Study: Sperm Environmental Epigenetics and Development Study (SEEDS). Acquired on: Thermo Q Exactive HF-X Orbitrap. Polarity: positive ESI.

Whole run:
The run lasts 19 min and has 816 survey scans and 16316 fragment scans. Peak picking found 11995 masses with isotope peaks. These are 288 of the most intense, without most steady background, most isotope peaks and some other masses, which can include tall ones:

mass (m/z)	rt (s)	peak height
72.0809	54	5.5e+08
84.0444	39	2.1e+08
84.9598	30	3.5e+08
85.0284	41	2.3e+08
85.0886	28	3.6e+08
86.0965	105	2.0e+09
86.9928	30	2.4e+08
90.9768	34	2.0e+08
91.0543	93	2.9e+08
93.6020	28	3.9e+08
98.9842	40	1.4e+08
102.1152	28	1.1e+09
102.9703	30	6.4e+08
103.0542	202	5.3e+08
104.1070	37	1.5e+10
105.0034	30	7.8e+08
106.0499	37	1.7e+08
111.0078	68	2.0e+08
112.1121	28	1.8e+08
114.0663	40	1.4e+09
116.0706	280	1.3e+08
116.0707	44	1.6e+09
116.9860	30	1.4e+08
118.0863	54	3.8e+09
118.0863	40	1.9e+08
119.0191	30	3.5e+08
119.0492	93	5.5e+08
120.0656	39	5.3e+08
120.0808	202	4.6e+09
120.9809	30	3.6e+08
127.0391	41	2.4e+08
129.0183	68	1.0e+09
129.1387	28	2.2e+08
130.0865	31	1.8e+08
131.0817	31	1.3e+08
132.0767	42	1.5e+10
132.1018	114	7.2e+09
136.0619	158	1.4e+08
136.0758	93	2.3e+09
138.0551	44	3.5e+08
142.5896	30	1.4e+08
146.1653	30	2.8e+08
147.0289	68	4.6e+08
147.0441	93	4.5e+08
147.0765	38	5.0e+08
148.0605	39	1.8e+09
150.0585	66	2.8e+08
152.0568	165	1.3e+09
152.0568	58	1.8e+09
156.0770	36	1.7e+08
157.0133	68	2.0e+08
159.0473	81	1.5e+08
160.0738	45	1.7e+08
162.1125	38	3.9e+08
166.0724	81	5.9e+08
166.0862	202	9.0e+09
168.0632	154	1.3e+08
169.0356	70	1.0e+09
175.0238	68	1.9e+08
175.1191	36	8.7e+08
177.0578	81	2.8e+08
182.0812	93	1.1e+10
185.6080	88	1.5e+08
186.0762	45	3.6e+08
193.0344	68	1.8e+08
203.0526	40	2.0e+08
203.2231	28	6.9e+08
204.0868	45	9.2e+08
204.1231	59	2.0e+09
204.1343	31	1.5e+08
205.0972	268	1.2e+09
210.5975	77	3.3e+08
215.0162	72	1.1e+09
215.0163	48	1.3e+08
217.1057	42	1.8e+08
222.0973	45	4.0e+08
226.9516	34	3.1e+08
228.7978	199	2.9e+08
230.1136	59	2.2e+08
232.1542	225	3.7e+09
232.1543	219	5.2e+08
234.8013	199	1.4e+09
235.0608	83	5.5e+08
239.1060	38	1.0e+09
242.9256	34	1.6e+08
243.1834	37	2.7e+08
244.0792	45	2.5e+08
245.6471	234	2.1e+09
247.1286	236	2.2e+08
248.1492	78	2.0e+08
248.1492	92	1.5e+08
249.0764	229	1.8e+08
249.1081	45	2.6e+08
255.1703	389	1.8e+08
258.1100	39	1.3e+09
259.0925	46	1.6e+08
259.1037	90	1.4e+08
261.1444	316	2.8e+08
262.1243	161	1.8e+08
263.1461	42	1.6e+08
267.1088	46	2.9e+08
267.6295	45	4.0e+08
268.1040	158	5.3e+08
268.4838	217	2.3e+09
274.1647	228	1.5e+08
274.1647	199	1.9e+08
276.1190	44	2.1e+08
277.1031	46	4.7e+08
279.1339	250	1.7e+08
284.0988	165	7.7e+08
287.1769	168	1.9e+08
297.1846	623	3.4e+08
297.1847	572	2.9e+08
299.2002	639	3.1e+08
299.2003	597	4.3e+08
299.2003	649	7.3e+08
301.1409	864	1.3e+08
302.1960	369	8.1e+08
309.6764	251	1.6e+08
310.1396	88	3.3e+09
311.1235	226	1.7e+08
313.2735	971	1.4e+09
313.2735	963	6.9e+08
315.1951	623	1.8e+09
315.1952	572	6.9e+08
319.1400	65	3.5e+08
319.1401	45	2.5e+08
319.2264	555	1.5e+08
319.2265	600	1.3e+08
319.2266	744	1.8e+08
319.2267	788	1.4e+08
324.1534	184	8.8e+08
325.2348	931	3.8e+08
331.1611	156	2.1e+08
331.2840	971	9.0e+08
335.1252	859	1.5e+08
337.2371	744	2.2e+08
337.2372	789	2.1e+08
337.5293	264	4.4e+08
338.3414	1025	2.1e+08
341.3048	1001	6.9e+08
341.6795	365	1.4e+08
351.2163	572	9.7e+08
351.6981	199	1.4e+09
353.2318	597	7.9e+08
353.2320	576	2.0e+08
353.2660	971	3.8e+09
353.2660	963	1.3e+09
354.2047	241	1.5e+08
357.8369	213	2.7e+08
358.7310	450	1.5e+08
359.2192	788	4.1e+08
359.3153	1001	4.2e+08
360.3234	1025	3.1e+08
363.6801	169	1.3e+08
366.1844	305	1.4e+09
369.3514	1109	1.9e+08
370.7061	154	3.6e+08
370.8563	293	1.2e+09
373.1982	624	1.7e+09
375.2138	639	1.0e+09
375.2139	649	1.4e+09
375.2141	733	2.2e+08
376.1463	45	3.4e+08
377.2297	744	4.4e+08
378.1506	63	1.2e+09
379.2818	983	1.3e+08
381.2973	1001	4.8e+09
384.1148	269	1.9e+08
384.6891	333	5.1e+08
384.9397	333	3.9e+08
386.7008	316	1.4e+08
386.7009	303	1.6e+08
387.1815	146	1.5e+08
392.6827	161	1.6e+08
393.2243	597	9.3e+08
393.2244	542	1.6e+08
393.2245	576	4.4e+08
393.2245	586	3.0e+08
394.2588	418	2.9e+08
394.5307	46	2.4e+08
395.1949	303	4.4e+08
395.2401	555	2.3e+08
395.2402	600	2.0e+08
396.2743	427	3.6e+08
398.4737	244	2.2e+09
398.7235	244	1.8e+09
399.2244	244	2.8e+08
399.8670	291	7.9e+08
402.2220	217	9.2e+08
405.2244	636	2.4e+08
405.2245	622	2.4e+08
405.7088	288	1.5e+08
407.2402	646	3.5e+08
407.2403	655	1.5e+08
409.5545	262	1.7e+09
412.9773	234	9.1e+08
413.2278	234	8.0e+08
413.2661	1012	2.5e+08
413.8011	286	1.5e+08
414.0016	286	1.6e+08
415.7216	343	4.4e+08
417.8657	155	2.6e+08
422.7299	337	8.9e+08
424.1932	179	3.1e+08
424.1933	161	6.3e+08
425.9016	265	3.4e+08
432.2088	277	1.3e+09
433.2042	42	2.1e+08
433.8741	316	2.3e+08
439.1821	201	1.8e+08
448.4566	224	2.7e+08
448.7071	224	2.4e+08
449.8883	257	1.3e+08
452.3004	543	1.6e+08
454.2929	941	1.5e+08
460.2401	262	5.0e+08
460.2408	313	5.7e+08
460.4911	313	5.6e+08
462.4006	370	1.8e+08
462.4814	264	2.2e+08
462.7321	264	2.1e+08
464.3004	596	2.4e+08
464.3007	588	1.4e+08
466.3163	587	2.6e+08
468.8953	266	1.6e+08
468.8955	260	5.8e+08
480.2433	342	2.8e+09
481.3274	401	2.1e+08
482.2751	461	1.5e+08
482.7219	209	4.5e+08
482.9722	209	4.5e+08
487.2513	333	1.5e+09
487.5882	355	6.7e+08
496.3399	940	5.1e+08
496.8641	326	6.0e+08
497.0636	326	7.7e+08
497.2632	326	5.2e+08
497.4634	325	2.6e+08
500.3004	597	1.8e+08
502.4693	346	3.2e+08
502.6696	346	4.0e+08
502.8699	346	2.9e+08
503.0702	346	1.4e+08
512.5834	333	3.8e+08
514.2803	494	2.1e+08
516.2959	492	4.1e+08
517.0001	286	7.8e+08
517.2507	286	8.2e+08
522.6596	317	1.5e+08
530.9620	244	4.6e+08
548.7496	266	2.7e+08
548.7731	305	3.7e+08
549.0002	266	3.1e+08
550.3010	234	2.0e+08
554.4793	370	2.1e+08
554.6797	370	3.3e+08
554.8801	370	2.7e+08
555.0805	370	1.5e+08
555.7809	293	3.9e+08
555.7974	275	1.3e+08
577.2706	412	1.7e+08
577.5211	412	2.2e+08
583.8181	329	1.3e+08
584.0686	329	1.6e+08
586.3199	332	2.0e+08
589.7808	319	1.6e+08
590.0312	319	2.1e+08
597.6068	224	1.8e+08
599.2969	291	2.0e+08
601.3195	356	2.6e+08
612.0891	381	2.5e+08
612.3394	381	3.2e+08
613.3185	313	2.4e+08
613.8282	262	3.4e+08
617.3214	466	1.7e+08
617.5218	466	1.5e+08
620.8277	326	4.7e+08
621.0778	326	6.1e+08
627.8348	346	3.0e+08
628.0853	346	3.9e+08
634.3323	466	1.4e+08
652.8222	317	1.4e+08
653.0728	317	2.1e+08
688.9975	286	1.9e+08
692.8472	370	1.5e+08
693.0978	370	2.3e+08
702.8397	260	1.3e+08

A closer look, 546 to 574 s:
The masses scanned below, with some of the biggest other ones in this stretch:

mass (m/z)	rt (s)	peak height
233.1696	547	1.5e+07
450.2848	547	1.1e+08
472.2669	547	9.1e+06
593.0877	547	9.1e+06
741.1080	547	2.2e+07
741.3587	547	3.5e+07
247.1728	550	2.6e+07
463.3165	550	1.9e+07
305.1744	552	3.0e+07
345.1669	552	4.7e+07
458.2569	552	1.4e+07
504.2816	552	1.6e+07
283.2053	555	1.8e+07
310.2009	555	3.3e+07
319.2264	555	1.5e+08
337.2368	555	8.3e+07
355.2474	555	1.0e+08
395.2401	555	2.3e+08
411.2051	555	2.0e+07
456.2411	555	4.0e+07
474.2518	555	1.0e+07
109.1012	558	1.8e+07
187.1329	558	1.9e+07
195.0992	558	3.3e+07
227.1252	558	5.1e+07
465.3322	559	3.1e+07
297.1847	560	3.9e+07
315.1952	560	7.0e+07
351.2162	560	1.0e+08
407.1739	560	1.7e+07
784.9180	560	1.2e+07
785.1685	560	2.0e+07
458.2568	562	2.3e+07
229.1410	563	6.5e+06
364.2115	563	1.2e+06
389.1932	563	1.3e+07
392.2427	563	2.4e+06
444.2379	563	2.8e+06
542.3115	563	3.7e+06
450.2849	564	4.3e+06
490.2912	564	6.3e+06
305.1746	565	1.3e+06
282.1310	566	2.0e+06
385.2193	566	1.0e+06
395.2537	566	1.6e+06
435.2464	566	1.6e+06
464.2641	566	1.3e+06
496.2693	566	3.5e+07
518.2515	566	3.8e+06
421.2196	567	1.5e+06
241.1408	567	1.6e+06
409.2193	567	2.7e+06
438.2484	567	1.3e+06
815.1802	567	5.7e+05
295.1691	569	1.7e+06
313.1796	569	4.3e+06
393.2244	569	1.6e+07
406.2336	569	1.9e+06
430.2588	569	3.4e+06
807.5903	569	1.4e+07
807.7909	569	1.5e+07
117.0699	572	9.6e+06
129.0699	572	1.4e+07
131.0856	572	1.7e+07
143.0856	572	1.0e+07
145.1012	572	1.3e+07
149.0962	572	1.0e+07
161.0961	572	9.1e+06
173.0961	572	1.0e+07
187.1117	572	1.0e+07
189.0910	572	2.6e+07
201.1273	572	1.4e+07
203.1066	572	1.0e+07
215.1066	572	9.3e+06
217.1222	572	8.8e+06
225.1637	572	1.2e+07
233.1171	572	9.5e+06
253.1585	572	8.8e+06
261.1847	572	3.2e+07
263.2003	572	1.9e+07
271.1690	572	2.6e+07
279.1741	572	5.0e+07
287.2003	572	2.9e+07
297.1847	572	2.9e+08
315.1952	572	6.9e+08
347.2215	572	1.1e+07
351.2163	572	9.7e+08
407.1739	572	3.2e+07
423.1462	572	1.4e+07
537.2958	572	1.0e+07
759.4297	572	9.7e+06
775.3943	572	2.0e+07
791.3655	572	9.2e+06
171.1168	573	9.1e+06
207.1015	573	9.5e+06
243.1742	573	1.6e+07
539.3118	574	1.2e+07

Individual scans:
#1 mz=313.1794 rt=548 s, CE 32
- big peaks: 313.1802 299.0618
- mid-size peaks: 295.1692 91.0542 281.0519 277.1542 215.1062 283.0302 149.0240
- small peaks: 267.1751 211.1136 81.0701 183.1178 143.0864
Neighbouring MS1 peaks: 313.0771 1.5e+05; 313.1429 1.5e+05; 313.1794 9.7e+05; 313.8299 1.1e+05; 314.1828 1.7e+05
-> Losses from the precursor: H2O to 295.1692, CH2O2 to 267.1751. Small ions: 91.0542 C7H7+, 81.0701 C6H9+.

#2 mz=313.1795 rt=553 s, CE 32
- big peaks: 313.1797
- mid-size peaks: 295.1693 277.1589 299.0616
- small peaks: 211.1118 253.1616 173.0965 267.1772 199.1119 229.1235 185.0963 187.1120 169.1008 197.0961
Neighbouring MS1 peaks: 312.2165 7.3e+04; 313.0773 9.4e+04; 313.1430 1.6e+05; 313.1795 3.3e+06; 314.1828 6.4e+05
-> Composition C20H25O3+; not identified further.
Peak formulas, by exact mass:
169.1008 C13H13+
173.0965 C12H13O+
185.0963 C13H13O+
187.1120 C13H15O+
197.0961 C14H13O+
199.1119 C14H15O+
211.1118 C15H15O+
277.1589 C20H21O+
295.1693 C20H23O2+
313.1797 precursor

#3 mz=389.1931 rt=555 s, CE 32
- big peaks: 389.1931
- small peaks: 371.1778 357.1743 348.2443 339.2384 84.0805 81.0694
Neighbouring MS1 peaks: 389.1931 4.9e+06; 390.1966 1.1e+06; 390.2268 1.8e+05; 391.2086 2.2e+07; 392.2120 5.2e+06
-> Small ions: 84.0805 C5H10N+, 81.0694 C6H9+.

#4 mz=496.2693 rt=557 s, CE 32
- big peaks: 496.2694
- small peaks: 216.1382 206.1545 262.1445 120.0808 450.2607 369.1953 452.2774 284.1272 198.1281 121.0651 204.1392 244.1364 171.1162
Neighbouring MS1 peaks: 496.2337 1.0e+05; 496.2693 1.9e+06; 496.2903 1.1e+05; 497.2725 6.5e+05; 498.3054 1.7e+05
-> Ion formula probably C29H38NO6+.
Peak formulas, by exact mass:
120.0808 C8H10N+
121.0651 C8H9O+
171.1162 C13H15+
198.1281 C14H16N+
204.1392 C13H18NO+
206.1545 C13H20NO+
216.1382 C14H18NO+
262.1445 C15H20NO3+
496.2694 precursor

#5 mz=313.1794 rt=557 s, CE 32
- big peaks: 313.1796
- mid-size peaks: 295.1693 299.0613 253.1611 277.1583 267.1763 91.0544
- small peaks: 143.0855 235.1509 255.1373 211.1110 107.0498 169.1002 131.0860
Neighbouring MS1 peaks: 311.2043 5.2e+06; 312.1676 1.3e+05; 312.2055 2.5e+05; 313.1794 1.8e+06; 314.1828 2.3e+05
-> Losses from the precursor: H2O to 295.1693, 2 H2O to 277.1583. Small ions: 143.0855 C11H11+, 131.0860 C10H11+, 107.0498 C7H7O+, 91.0544 C7H7+.

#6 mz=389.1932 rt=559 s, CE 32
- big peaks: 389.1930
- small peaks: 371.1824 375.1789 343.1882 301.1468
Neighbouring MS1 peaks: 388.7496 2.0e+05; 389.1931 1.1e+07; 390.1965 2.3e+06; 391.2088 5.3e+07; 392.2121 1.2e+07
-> Ion C20H30NaO6+, likely [M+Na]+ of C20H30O6; structure open.
Peak formulas, by exact mass:
343.1882 C19H28NaO4+
371.1824 C20H28NaO5+
375.1789 C19H28NaO6+
389.1930 precursor
Possible structures for C20H30O6 [M+Na]+ (probability):
CC(C)C(=O)C1=C(O)C2(O)C(CC3C(C)(C)C(C(C)(C)O)CC32O)C1=O, p=0.08
none of these, p=0.92

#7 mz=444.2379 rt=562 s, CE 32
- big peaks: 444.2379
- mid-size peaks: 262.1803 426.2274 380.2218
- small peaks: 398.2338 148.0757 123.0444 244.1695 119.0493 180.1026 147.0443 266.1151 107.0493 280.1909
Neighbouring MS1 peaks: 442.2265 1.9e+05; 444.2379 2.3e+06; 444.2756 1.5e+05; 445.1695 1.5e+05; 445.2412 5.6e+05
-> Composition C25H34NO6+; not identified further.
Peak formulas, by exact mass:
107.0493 C7H7O+
119.0493 C8H7O+
123.0444 C7H7O2+
147.0443 C9H7O2+
148.0757 C9H10NO+
180.1026 C10H14NO2+
244.1695 C16H22NO+
262.1803 C16H24NO2+
280.1909 C16H26NO3+
380.2218 C24H30NO3+
398.2338 C24H32NO4+
426.2274 C25H32NO5+
444.2379 precursor

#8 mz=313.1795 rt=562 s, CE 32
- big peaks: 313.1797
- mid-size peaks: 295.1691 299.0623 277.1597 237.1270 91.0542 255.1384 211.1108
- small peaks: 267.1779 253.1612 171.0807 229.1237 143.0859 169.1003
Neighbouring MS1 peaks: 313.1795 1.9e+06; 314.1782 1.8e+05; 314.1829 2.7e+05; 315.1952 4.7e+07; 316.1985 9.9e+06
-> Losses from the precursor: H2O to 295.1691, 2 H2O to 277.1597. Small ions: 143.0859 C11H11+, 91.0542 C7H7+.

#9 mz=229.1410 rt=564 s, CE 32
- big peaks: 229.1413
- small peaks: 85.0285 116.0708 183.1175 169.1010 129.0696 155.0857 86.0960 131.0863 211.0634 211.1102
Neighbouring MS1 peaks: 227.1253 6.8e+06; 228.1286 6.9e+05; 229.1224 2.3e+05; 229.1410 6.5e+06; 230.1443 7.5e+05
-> Small ions: 86.0960 C5H12N+.

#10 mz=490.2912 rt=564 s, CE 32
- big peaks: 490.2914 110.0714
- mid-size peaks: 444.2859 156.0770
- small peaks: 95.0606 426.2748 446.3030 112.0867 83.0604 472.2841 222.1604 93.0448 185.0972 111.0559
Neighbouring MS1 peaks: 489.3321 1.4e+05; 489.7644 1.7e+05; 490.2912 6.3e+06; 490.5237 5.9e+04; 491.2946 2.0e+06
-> Ion C26H40N3O6+, likely [M+H]+ of C26H39N3O6; structure open. Likely class: Carboxylic acids and derivatives.
Peak formulas, by exact mass:
83.0604 C4H7N2+
95.0606 C5H7N2+
110.0714 C5H8N3+
112.0867 C5H10N3+
156.0770 C6H10N3O2+
426.2748 C25H36N3O3+
444.2859 C25H38N3O4+
446.3030 C25H40N3O4+
490.2914 precursor
Possible structures for C26H39N3O6 [M+H]+ (probability):
O=C(CCCCCCC1C(=O)C=CC1C=CC(O)CCCCCO)NC(Cc1cnc[nH]1)C(=O)O (in silico), p=0.09
CCCCCC(O)C=CC1C(O)CC(=O)C1CC=CCCCC(=O)NC(Cc1cnc[nH]1)C(=O)O (in silico), p=0.04
none of these, p=0.87

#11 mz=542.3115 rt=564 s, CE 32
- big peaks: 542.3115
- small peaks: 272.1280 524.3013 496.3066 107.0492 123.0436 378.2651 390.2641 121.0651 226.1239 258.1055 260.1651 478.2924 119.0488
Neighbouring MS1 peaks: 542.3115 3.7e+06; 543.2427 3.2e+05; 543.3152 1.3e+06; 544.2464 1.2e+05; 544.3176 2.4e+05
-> Composition C31H44NO7+; not identified further.
Peak formulas, by exact mass:
107.0492 C7H7O+
119.0488 C8H7O+
121.0651 C8H9O+
123.0436 C7H7O2+
260.1651 C16H22NO2+
272.1280 C16H18NO3+
378.2651 C22H36NO4+
390.2641 C23H36NO4+
478.2924 C27H42O7+•
496.3066 C30H42NO5+
524.3013 C31H42NO6+
542.3115 precursor

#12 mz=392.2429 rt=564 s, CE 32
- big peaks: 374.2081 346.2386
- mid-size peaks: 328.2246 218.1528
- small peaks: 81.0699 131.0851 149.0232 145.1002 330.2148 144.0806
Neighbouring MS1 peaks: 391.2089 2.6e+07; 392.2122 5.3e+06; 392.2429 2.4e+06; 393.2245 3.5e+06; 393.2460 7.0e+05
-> Ion formula probably C22H34NO5+. A better scan would help confirm this. The spectrum may be mixed.
Peak formulas, by exact mass:
81.0699 C6H9+
131.0851 C10H11+
144.0806 C10H10N+
149.0232 C8H5O3+
346.2386 C21H32NO3+
374.2081 C22H30O5+•

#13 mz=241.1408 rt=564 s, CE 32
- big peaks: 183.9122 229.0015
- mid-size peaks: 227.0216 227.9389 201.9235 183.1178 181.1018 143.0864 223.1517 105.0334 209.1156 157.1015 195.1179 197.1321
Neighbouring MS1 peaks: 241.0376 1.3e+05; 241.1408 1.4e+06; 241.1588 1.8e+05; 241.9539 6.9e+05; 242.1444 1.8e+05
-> Losses from the precursor: CH4O to 209.1156.

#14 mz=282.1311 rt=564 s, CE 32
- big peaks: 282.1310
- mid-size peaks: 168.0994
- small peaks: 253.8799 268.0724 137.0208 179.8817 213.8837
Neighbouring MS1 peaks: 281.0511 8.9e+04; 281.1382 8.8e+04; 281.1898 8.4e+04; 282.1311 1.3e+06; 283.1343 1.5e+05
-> Ion C12H21NNaO5+, likely [M+Na]+ of C12H21NO5; structure open.
Peak formulas, by exact mass:
137.0208 C5H6NaO3+
168.0994 C7H15NNaO2+
282.1310 precursor
Possible structures for C12H21NO5 [M+Na]+ (probability):
COC(=O)C(CC(C)C)NC(=O)CCCC(=O)O, p=0.13
none of these, p=0.87

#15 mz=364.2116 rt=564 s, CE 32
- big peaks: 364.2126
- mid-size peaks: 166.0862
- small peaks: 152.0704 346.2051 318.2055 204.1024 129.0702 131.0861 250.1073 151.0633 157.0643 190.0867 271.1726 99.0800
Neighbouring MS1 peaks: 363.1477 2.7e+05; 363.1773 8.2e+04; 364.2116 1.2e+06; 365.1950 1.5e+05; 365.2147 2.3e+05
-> Ion C20H30NO5+, likely [M+H]+ of C20H29NO5; structure open.
Peak formulas, by exact mass:
99.0800 C6H11O+
129.0702 C10H9+
131.0861 C10H11+
151.0633 C8H9NO2+•
152.0704 C8H10NO2+
157.0643 C11H9O+
166.0862 C9H12NO2+
190.0867 C11H12NO2+
204.1024 C12H14NO2+
250.1073 C13H16NO4+
318.2055 C19H28NO3+
364.2126 precursor

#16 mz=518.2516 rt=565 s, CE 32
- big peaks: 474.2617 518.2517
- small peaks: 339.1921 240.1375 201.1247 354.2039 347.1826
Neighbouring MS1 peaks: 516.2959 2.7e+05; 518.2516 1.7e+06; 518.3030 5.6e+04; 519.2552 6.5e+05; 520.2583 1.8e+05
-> Ion formula probably C29H37NNaO6+. This ion alone may not settle the call.
Peak formulas, by exact mass:
339.1921 C20H28NaO3+
474.2617 C28H37NNaO4+
518.2517 precursor

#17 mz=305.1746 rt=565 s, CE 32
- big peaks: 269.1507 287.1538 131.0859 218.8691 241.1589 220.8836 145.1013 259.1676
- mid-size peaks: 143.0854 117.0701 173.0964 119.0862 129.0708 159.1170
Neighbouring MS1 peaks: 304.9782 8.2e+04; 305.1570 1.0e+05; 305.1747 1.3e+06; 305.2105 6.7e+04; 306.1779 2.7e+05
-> Composition C18H25O4+; not identified further.
Peak formulas, by exact mass:
117.0701 C9H9+
119.0862 C9H11+
129.0708 C10H9+
131.0859 C10H11+
143.0854 C11H11+
145.1013 C11H13+
159.1170 C12H15+
173.0964 C12H13O+
241.1589 C17H21O+

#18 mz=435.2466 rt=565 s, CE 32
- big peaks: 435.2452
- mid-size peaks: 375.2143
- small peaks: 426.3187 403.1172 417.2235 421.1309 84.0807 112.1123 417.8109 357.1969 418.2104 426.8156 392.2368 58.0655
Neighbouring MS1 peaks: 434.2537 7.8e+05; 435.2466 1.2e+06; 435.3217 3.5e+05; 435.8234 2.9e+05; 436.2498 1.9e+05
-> Candidate ion formulas, none certain: C27H35N2OS+ 0.30. Small ions: 112.1123 C7H14N+, 84.0807 C5H10N+.

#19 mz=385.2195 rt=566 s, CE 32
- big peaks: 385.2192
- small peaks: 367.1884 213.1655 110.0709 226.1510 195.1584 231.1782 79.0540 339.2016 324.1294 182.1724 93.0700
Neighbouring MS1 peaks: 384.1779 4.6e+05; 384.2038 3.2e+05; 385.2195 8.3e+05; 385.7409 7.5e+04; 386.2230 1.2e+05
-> Small ions: 110.0709 C5H8N3+, 93.0700 C7H9+, 79.0540 C6H7+.

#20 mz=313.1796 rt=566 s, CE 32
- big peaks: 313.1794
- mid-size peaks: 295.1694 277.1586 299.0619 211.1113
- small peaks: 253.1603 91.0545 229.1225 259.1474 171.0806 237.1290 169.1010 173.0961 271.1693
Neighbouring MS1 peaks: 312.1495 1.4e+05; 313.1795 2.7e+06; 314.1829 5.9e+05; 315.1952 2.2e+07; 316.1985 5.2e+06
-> Losses from the precursor: H2O to 295.1694, 2 H2O to 277.1586, C2H2O to 271.1693, 3 H2O to 259.1474. Small ions: 169.1010 C13H13+, 91.0545 C7H7+.

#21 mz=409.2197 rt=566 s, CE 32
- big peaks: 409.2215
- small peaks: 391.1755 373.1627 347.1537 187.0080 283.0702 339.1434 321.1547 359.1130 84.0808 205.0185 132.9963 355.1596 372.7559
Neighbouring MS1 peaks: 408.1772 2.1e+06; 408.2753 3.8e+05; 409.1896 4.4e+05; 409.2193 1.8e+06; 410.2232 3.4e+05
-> Ion formula probably C20H34NaO7+. This ion alone may not settle the call.

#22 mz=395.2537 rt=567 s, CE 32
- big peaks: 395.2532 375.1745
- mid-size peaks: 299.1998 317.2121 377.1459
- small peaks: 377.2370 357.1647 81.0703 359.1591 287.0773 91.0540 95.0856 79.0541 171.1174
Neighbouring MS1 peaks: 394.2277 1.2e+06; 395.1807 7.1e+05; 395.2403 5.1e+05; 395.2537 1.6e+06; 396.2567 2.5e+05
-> Small ions: 171.1174 C13H15+, 95.0856 C7H11+, 91.0540 C7H7+, 81.0703 C6H9+, 79.0541 C6H7+. The spectrum may be mixed.

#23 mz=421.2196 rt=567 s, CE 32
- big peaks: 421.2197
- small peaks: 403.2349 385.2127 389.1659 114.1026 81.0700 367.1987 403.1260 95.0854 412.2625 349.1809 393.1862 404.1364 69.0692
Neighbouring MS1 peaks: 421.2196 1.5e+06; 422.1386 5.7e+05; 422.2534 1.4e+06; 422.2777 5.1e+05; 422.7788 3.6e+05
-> Small ions: 114.1026 C5H12N3+, 95.0854 C7H11+, 81.0700 C6H9+. The spectrum may be mixed.

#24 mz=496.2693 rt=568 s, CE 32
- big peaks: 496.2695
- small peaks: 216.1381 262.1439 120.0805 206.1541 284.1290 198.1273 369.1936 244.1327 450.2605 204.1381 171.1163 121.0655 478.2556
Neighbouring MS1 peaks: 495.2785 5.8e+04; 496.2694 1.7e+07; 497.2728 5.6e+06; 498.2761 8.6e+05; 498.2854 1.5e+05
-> Ion formula probably C29H38NO6+.
Peak formulas, by exact mass:
120.0805 C8H10N+
121.0655 C8H9O+
171.1163 C13H15+
198.1273 C14H16N+
204.1381 C13H18NO+
206.1541 C13H20NO+
216.1381 C14H18NO+
244.1327 C15H18NO2+
262.1439 C15H20NO3+
284.1290 C17H18NO3+
369.1936 C22H27NO4+•
496.2695 precursor

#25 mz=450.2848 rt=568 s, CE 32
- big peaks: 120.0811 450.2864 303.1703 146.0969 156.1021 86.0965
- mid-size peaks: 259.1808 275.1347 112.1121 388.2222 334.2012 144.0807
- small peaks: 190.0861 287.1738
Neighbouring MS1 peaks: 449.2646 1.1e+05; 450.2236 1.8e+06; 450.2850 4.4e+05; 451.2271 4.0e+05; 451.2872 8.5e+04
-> Ion formula probably C25H40NO6+. A better scan would help confirm this. The spectrum may be mixed.
Peak formulas, by exact mass:
86.0965 C5H12N+
112.1121 C7H14N+
120.0811 C8H10N+
144.0807 C10H10N+
146.0969 C10H12N+
156.1021 C8H14NO2+
190.0861 C11H12NO2+
334.2012 C19H28NO4+
450.2864 precursor

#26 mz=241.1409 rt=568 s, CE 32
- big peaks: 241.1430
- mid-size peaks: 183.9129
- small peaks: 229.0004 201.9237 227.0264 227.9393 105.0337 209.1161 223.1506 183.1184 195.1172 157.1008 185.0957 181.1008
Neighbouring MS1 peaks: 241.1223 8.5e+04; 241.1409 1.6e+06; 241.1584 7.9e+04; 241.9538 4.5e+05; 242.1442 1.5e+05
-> Losses from the precursor: CH4O to 209.1161.

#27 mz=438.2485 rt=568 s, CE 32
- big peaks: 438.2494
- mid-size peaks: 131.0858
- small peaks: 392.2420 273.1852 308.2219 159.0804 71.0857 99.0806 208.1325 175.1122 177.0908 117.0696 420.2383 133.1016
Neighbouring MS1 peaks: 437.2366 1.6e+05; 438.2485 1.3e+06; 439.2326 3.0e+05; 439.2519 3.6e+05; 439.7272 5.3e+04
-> Ion C23H36NO7+, likely [M+H]+ of C23H35NO7; structure open. Likely class: Carboxylic acids and derivatives.
Peak formulas, by exact mass:
71.0857 C5H11+
99.0806 C6H11O+
117.0696 C9H9+
131.0858 C10H11+
133.1016 C10H13+
159.0804 C11H11O+
175.1122 C12H15O+
177.0908 C11H13O2+
208.1325 C12H18NO2+
273.1852 C18H25O2+
308.2219 C18H30NO3+
392.2420 C22H34NO5+
420.2383 C23H34NO6+
438.2494 precursor

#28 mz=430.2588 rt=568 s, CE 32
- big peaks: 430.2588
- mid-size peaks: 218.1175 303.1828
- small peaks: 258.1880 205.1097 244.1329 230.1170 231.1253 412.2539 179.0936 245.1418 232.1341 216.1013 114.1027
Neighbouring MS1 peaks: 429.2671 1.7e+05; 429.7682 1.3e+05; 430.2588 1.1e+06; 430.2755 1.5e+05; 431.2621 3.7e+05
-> Ion formula probably C25H36NO5+.
Peak formulas, by exact mass:
179.0936 C10H13NO2+•
205.1097 C12H15NO2+•
216.1013 C13H14NO2+
218.1175 C13H16NO2+
230.1170 C14H16NO2+
231.1253 C14H17NO2+•
232.1341 C14H18NO2+
244.1329 C15H18NO2+
245.1418 C15H19NO2+•
303.1828 C18H25NO3+•
430.2588 precursor

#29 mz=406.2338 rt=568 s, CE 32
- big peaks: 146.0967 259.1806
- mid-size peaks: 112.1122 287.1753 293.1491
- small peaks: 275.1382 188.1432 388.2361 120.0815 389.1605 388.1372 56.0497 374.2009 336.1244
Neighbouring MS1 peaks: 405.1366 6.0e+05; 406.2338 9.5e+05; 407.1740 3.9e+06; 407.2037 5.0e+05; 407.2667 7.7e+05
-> Ion formula probably C21H32N3O5+.
Peak formulas, by exact mass:
112.1122 C7H14N+
120.0815 C8H10N+
146.0967 C10H12N+
188.1432 C13H18N+
259.1806 C16H23N2O+
287.1753 C17H23N2O2+
293.1491 C15H21N2O4+

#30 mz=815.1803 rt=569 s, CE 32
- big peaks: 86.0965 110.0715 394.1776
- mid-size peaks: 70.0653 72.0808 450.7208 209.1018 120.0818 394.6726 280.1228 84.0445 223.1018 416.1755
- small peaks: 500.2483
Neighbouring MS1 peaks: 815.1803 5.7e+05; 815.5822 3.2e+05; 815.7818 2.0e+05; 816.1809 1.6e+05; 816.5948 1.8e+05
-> Small ions: 110.0715 C5H8N3+, 86.0965 C5H12N+, 84.0445 C4H6NO+, 72.0808 C4H10N+, 70.0653 C4H8N+. The spectrum may be mixed.

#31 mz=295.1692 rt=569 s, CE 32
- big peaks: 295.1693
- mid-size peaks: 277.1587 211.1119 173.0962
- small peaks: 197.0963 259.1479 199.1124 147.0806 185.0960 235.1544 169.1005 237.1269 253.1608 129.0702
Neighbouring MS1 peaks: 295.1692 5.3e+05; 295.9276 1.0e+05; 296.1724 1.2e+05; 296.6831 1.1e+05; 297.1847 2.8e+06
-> This mass peaks at the same time as that of scan 2, whose fragments include this mass, so it may be a piece formed before the scan. Without that clue: Composition C20H23O2+; not identified further.
Peak formulas, by exact mass:
129.0702 C10H9+
147.0806 C10H11O+
169.1005 C13H13+
173.0962 C12H13O+
185.0960 C13H13O+
197.0963 C14H13O+
199.1124 C14H15O+
211.1119 C15H15O+
237.1269 C17H17O+
259.1479 C20H19+
277.1587 C20H21O+
295.1693 precursor

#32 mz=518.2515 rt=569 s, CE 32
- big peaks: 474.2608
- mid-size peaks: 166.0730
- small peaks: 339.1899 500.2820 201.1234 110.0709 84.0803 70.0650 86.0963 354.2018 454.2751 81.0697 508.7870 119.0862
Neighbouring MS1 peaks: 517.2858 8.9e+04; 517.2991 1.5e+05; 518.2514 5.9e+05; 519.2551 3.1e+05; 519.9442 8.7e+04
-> Losses from the precursor: CO2 to 474.2608. Small ions: 110.0709 C5H8N3+, 84.0803 C5H10N+.

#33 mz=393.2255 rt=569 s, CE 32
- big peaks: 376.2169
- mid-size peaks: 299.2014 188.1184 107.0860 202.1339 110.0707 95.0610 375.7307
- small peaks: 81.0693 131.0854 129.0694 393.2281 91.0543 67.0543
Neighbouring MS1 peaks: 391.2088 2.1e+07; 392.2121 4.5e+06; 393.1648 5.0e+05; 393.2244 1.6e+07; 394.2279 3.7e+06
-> Ion formula probably C20H34NaO6+. A better scan would help confirm this. Much of the strong signal is not assigned to this ion.

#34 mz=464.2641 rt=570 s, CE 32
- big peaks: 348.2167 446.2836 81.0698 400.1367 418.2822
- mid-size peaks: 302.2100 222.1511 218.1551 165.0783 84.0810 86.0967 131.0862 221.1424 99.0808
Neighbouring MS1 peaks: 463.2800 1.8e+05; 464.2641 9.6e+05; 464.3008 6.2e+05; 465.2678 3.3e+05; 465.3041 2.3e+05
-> Small ions: 131.0862 C10H11+, 99.0808 C6H11O+, 86.0967 C5H12N+, 84.0810 C5H10N+, 81.0698 C6H9+. The spectrum may be mixed.

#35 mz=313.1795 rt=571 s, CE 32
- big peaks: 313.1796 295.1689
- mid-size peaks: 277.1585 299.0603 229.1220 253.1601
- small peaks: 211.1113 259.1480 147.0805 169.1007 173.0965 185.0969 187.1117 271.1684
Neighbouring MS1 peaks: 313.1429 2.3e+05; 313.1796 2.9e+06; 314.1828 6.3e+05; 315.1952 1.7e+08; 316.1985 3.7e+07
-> Losses from the precursor: H2O to 295.1689, 2 H2O to 277.1585, C2H2O to 271.1684, 3 H2O to 259.1480. Small ions: 169.1007 C13H13+.

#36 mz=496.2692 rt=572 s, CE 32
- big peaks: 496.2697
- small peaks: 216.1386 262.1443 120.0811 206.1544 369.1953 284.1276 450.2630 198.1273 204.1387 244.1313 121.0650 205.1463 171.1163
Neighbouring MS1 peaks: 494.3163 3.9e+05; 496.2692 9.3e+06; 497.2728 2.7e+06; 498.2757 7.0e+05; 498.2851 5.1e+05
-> Ion formula probably C29H38NO6+.
Peak formulas, by exact mass:
120.0811 C8H10N+
121.0650 C8H9O+
171.1163 C13H15+
198.1273 C14H16N+
204.1387 C13H18NO+
205.1463 C13H19NO+•
206.1544 C13H20NO+
216.1386 C14H18NO+
262.1443 C15H20NO3+
284.1276 C17H18NO3+
450.2630 C28H36NO4+
496.2697 precursor

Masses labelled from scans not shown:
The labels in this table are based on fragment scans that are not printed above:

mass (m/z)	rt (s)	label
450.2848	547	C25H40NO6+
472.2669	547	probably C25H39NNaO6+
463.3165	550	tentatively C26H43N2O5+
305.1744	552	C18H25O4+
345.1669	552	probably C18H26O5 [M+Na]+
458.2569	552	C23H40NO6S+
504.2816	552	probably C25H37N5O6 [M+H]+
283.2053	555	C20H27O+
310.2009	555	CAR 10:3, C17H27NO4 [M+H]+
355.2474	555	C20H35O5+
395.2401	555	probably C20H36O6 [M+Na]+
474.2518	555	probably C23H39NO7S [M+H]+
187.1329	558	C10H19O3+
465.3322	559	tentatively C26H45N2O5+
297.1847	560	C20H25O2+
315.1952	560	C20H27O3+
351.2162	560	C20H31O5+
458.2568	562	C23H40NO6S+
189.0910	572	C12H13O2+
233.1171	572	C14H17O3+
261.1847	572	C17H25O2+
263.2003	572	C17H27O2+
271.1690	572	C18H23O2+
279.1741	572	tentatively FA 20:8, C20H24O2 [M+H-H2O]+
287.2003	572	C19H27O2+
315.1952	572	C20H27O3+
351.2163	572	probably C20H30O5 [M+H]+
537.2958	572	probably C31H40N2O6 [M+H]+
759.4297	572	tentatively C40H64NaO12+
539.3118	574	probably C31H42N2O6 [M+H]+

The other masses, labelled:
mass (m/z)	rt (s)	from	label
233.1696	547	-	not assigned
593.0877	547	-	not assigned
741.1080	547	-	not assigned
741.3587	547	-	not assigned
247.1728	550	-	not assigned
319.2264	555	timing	probably [M+H-2H2O]+ of the molecule that gives 355.2474 (C20H34O5)
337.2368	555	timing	probably [M+H-H2O]+ of the molecule that gives 355.2474 (C20H34O5)
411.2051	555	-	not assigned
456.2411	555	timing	probably [M+H-H2O]+ of the molecule that gives 474.2518 (C23H39NO7S)
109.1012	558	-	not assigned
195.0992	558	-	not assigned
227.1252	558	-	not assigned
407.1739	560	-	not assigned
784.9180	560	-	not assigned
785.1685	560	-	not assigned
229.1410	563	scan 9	not assigned
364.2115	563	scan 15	probably C20H29NO5 [M+H]+
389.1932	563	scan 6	probably C20H30O6 [M+Na]+
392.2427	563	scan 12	tentatively C22H34NO5+ (the spectrum may be mixed)
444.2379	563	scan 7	C25H34NO6+
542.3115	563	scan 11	C31H44NO7+
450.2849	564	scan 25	tentatively C25H40NO6+ (the spectrum may be mixed)
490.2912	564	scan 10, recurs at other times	probably C26H39N3O6 [M+H]+ (perhaps background, or a peak's tail)
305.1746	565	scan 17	C18H25O4+
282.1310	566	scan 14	probably C12H21NO5 [M+Na]+
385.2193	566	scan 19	not assigned
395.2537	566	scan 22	not assigned
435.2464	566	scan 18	not assigned
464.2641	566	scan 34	not assigned
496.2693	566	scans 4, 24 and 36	tentatively C29H38NO6+
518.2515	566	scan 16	tentatively C29H37NNaO6+
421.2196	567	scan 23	not assigned
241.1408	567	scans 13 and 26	not assigned
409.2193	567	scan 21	tentatively C20H34NaO7+
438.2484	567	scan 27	probably C23H35NO7 [M+H]+
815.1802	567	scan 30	not assigned
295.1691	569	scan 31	C20H23O2+
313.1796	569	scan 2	C20H25O3+
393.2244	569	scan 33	tentatively C20H34NaO6+ (the spectrum may be mixed)
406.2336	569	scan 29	tentatively C21H32N3O5+
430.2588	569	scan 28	tentatively C25H36NO5+
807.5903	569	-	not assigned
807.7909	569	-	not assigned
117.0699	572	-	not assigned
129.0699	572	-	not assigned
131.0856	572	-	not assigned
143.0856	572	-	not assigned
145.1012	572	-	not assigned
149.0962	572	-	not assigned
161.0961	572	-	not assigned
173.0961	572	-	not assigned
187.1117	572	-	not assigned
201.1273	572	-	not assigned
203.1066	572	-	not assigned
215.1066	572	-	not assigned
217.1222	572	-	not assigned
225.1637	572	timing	probably [M+H-2H2O]+ of the molecule that gives 261.1847 (C17H24O2)
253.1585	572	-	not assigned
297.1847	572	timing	probably [M+H]+ of the molecule that gives 279.1741 (tentatively FA 20:8)
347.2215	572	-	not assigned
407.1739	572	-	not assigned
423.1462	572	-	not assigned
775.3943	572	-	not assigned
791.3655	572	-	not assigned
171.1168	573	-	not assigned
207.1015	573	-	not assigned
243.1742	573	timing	probably [M+H-H2O]+ of the molecule that gives 261.1847 (C17H24O2)

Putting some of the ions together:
- At 555 s, 2 masses probably come from one molecule, C23H39NO7S: 474.2518 [M+H]+ and 456.2411 [M+H-H2O]+.
- At 555 s, 3 masses probably come from one molecule, C20H34O5: 355.2474 [M+H]+, 337.2368 [M+H-H2O]+ and 319.2264 [M+H-2H2O]+.
- At 572 s, 2 masses probably come from one molecule, tentatively FA 20:8 (C20H24O2): 279.1741 [M+H-H2O]+ and 297.1847 [M+H]+.
- At 572 s, 3 masses probably come from one molecule, C17H24O2: 261.1847 [M+H]+, 243.1742 [M+H-H2O]+ and 225.1637 [M+H-2H2O]+.